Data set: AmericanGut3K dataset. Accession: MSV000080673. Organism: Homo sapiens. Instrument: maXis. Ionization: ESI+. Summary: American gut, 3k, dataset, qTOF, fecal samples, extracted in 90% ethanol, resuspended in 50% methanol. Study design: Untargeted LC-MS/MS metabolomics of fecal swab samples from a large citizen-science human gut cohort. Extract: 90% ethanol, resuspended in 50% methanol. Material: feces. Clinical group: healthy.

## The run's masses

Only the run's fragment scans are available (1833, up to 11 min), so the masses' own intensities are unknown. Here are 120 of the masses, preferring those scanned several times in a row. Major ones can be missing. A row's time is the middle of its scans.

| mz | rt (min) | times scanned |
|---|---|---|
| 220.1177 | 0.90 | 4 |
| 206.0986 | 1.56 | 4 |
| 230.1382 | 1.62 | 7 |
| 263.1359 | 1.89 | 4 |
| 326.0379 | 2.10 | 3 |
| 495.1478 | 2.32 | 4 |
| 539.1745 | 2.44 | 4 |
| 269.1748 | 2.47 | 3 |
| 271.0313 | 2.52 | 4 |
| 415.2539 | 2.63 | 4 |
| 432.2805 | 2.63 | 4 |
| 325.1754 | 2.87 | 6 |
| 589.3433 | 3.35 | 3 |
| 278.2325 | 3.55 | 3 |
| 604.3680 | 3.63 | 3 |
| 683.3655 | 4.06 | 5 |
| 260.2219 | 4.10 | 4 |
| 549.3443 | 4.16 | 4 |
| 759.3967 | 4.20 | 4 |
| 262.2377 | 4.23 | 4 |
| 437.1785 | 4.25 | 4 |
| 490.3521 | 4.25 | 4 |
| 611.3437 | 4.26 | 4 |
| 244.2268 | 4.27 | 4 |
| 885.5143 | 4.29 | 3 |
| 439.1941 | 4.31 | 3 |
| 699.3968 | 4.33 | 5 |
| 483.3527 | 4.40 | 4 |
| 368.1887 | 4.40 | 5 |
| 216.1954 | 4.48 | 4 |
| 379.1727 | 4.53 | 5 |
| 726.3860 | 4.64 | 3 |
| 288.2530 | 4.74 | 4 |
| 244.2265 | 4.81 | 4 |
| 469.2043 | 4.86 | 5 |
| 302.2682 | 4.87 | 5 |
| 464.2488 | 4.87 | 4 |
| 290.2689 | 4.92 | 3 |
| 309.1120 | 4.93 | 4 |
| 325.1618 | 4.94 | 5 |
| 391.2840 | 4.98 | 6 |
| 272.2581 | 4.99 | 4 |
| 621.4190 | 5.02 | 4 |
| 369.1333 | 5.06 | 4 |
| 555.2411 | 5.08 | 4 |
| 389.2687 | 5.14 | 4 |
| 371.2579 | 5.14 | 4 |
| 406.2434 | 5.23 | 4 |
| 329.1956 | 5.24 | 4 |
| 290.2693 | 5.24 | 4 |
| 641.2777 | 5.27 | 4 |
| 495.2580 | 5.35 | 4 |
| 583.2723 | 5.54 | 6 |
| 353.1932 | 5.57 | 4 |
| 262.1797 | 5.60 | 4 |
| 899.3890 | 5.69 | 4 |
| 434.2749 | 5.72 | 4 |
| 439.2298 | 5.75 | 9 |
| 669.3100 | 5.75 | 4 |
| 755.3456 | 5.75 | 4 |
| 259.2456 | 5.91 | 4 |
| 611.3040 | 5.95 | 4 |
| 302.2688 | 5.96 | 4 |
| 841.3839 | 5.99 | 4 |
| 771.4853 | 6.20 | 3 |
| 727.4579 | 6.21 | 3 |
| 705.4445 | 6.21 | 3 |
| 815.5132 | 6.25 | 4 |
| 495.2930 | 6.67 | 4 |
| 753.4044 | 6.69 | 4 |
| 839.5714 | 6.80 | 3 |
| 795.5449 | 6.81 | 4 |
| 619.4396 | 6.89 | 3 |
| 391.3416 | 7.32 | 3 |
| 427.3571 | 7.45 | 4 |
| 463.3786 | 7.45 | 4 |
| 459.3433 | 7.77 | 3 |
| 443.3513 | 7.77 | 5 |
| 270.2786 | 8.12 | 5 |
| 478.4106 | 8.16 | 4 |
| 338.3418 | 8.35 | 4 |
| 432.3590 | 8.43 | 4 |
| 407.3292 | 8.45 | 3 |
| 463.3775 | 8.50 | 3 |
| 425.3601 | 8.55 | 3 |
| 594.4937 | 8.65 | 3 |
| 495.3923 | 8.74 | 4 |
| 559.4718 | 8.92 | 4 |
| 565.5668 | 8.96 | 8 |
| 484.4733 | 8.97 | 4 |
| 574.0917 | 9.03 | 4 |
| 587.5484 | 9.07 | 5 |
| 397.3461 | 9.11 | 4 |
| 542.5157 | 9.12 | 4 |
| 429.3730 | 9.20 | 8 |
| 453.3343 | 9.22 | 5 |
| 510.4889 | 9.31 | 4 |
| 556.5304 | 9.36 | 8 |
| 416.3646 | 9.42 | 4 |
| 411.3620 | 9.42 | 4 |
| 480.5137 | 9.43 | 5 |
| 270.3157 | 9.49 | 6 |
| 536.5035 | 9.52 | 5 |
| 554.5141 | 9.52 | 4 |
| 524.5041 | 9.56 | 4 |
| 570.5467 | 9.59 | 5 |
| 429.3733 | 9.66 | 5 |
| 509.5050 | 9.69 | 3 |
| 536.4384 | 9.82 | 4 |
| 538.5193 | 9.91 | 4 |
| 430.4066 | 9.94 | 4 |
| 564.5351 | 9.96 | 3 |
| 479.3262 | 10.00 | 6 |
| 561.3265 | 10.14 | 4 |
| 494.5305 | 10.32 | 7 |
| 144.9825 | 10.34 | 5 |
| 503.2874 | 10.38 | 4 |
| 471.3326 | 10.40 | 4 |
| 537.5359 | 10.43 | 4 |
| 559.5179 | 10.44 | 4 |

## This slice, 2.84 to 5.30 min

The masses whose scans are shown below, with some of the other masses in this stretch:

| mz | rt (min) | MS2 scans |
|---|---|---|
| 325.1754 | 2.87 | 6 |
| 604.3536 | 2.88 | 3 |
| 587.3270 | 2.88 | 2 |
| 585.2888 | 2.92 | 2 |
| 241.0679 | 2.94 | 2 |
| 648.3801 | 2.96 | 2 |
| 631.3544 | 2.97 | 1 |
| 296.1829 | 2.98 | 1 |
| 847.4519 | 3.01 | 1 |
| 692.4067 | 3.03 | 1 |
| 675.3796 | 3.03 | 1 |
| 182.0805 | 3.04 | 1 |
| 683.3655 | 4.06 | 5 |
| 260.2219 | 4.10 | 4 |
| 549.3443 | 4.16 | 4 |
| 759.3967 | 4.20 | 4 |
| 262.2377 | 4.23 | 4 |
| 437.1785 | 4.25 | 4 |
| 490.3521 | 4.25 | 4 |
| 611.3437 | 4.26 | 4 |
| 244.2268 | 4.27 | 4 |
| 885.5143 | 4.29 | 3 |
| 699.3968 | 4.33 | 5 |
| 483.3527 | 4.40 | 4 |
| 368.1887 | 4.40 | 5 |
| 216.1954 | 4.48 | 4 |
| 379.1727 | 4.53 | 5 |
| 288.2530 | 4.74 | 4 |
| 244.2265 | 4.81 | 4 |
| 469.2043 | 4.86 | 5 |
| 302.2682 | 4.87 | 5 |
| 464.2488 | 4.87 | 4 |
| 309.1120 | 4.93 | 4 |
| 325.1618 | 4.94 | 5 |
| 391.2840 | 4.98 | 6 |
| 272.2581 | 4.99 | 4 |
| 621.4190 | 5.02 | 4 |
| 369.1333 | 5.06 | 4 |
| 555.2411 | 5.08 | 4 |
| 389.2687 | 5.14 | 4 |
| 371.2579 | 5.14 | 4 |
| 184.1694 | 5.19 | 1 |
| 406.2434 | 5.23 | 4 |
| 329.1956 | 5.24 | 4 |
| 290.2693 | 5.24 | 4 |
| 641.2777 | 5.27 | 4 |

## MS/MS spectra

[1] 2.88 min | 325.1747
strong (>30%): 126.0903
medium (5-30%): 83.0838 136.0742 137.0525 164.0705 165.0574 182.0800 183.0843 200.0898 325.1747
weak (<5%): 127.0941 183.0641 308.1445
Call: Ion formula probably C16H25N2O5+. Estimated probability 0.58.
Fragment ions:
- m/z 126.0903 C7H12NO+
- m/z 136.0742 C8H10NO+
- m/z 164.0705 C9H10NO2+
- m/z 182.0800 C9H12NO3+
- m/z 183.0641 C9H11O4+
- m/z 200.0898 C9H14NO4+
- m/z 325.1747 precursor

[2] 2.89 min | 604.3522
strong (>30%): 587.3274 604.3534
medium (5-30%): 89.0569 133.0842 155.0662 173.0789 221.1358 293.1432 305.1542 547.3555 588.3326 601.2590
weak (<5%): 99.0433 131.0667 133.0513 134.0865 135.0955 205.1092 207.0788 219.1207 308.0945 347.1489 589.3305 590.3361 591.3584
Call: Likely formula C26H50O14 ([M+NH4]+, ion C26H54NO14+). A better scan would help confirm this. Estimated probability 0.85.
Fragment ions:
- m/z 99.0433 C5H7O2+
- m/z 207.0788 C15H11O+
- m/z 219.1207 C10H19O5+
- m/z 305.1542 C21H21O2+
- m/z 587.3274 C26H51O14+ (loss of NH3)
- m/z 604.3534 precursor

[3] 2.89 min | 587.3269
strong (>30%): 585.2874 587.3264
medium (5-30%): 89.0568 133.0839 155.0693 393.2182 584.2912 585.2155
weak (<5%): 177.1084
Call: Appears at about the same time as scan 2, and together they fit one molecule, C26H50O14, as [M+NH4]+ there and [M+H]+ here. The ion is then C26H51O14+.

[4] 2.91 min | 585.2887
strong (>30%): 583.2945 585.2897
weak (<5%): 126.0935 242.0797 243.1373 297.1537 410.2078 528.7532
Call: Ion formula probably C24H50KO13+. A better scan would help confirm this.

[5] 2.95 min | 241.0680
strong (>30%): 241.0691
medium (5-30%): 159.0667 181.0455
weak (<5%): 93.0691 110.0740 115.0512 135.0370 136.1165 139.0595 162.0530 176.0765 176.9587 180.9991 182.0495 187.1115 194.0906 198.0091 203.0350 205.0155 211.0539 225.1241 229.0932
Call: Likely formula C9H14O6 ([M+Na]+, ion C9H14NaO6+).

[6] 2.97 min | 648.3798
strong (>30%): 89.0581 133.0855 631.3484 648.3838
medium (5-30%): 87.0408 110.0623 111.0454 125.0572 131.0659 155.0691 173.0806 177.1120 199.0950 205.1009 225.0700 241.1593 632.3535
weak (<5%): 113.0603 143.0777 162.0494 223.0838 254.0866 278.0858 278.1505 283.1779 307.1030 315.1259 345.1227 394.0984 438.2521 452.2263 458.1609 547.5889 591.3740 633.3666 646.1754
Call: Mass differences fit NH3 to 631.3484. Low-mass fragments fit 113.0603 C6H9O2+. No confident formula. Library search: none.

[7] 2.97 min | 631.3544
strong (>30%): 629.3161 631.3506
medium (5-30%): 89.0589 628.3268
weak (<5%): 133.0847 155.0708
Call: Ion formula probably C28H55O15+. A better scan would help confirm this. Much of the strong signal is not assigned to this ion.

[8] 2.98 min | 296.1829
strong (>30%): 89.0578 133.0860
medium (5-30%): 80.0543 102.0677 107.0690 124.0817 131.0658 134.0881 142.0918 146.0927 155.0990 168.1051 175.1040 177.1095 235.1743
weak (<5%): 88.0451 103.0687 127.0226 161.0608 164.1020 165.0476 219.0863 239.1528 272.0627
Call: Low-mass fragments fit 133.0860 C6H13O3+, 107.0690 C4H11O3+. Often a marker: 133.0860 (polyethylene glycol unit); isomers are possible. No confident formula. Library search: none.

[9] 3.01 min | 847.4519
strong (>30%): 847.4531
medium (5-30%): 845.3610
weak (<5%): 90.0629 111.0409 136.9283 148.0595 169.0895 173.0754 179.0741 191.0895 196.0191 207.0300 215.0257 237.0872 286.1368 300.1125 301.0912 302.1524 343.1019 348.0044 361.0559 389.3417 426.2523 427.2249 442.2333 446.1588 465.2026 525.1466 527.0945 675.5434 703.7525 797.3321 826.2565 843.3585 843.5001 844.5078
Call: Composition C36H72NaO20+; not identified further. Another ion of the same compound would help confirm this.

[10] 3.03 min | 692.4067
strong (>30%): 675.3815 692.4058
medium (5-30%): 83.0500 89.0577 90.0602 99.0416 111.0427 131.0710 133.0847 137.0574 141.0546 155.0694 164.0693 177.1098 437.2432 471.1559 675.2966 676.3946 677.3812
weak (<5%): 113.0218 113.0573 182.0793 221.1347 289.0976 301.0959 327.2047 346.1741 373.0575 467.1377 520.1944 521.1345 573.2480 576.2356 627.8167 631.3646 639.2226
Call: Ion formula probably C30H62NO16+. Another ion of the same compound would help confirm this.

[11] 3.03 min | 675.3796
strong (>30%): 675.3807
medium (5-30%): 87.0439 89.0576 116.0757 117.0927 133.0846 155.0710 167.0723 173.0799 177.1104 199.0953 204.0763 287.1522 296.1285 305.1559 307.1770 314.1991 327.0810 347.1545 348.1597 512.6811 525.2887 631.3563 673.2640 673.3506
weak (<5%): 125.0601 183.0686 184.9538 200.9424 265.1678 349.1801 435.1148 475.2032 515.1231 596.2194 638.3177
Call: Ion formula probably C30H59O16+.

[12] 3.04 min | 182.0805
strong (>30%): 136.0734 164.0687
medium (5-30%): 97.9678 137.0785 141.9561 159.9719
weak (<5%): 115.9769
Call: Composition C9H12NO3+; not identified further. A better scan would help confirm this.

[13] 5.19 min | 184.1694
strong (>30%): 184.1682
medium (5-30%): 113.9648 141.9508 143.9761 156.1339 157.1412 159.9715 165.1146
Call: Ion formula probably C11H22NO+.

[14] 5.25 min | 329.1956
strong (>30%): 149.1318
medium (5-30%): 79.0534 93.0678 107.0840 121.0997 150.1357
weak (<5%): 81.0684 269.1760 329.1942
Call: Likely formula C17H28O6 ([M+H]+, ion C17H29O6+). A better scan would help confirm this. Estimated probability 0.88.
Fragment ions:
- m/z 79.0534 C6H7+
- m/z 149.1318 C11H17+
- m/z 329.1942 precursor

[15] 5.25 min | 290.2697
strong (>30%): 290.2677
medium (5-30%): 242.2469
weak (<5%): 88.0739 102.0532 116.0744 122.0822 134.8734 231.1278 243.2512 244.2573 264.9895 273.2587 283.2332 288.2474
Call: Composition C16H36NO3+; not identified further. A better scan would help confirm this. Estimated probability 0.95.
Fragment ions:
- m/z 242.2469 C15H32NO+ (loss of CH4O2)
- m/z 290.2677 precursor

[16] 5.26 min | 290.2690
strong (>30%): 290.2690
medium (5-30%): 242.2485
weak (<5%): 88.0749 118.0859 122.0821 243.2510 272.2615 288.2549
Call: Likely formula C16H35NO3 ([M+H]+, ion C16H36NO3+). Estimated probability 0.79.
Fragment ions:
- m/z 88.0749 C4H10NO+
- m/z 118.0859 C5H12NO2+
- m/z 242.2485 C15H32NO+ (loss of CH4O2)
- m/z 290.2690 precursor
Ranked candidates for C16H35NO3 [M+H]+:
- 0.46 N,N-bis(2-hydroxyethyl)dodecan-1-amine oxide, CCCCCCCCCCCC[N+]([O-])(CCO)CCO
- 0.54 not listed

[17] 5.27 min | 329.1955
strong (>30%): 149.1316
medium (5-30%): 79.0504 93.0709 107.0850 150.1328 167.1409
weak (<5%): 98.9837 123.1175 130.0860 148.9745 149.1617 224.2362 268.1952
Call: Likely formula C17H28O6 ([M+H]+, ion C17H29O6+). A better scan would help confirm this. Estimated probability 0.88.
Fragment ions:
- m/z 107.0850 C8H11+
- m/z 149.1316 C11H17+

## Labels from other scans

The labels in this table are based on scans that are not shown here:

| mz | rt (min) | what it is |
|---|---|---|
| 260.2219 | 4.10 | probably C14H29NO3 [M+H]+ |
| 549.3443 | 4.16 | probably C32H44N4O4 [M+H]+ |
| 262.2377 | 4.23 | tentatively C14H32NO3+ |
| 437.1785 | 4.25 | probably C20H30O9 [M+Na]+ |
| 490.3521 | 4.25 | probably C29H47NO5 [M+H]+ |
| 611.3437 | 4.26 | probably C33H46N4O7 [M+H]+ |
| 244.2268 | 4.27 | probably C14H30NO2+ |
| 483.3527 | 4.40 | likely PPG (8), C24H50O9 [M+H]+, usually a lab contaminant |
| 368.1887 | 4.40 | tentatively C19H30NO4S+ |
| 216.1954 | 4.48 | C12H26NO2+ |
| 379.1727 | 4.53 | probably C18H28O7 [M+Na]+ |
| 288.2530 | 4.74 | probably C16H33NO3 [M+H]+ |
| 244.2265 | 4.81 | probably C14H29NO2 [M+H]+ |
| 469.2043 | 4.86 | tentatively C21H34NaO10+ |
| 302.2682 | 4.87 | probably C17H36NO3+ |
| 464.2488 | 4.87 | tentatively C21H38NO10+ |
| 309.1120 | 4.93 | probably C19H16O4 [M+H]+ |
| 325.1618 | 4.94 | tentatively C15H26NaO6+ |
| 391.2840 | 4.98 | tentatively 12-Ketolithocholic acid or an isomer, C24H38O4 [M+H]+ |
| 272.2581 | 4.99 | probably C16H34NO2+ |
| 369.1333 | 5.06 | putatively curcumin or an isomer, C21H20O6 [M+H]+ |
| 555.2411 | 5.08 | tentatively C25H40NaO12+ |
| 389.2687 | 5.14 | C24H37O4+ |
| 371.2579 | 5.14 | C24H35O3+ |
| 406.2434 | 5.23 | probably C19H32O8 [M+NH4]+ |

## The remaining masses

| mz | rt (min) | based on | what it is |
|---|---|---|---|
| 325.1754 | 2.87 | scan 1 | tentatively C16H25N2O5+ |
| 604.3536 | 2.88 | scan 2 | probably C26H50O14 [M+NH4]+, in a PEG-type series, so probably a contaminant |
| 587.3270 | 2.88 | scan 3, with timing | probably [M+H]+ of the molecule that gives 604.3536 (C26H50O14), in a PEG-type series, so probably a contaminant |
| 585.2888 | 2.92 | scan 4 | tentatively C24H50KO13+ |
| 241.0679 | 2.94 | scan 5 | probably C9H14O6 [M+Na]+ |
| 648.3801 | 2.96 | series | likely a PEG-type polymer or detergent, one of a series 44.026 Da apart in neutral mass |
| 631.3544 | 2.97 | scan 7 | tentatively C28H55O15+ (the spectrum may be mixed) |
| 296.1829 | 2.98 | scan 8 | not assigned |
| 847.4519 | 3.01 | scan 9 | probably C36H72NaO20+ |
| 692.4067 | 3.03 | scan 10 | tentatively C30H62NO16+, in a PEG-type series, so probably a contaminant |
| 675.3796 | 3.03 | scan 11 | tentatively C30H59O16+ |
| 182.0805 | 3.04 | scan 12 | probably C9H12NO3+ |
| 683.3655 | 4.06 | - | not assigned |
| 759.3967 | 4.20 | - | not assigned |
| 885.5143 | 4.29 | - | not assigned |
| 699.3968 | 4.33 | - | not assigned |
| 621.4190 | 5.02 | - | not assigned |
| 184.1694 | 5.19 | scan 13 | tentatively C11H22NO+ |
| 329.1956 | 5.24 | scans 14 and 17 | probably C17H28O6 [M+H]+ |
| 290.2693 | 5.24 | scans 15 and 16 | probably C16H35NO3 [M+H]+ |
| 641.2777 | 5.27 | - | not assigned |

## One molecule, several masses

- At 2.88 min, 2 masses probably come from one molecule, C26H50O14, in a PEG-type series, so probably a contaminant: 604.3536 [M+NH4]+ and 587.3270 [M+H]+.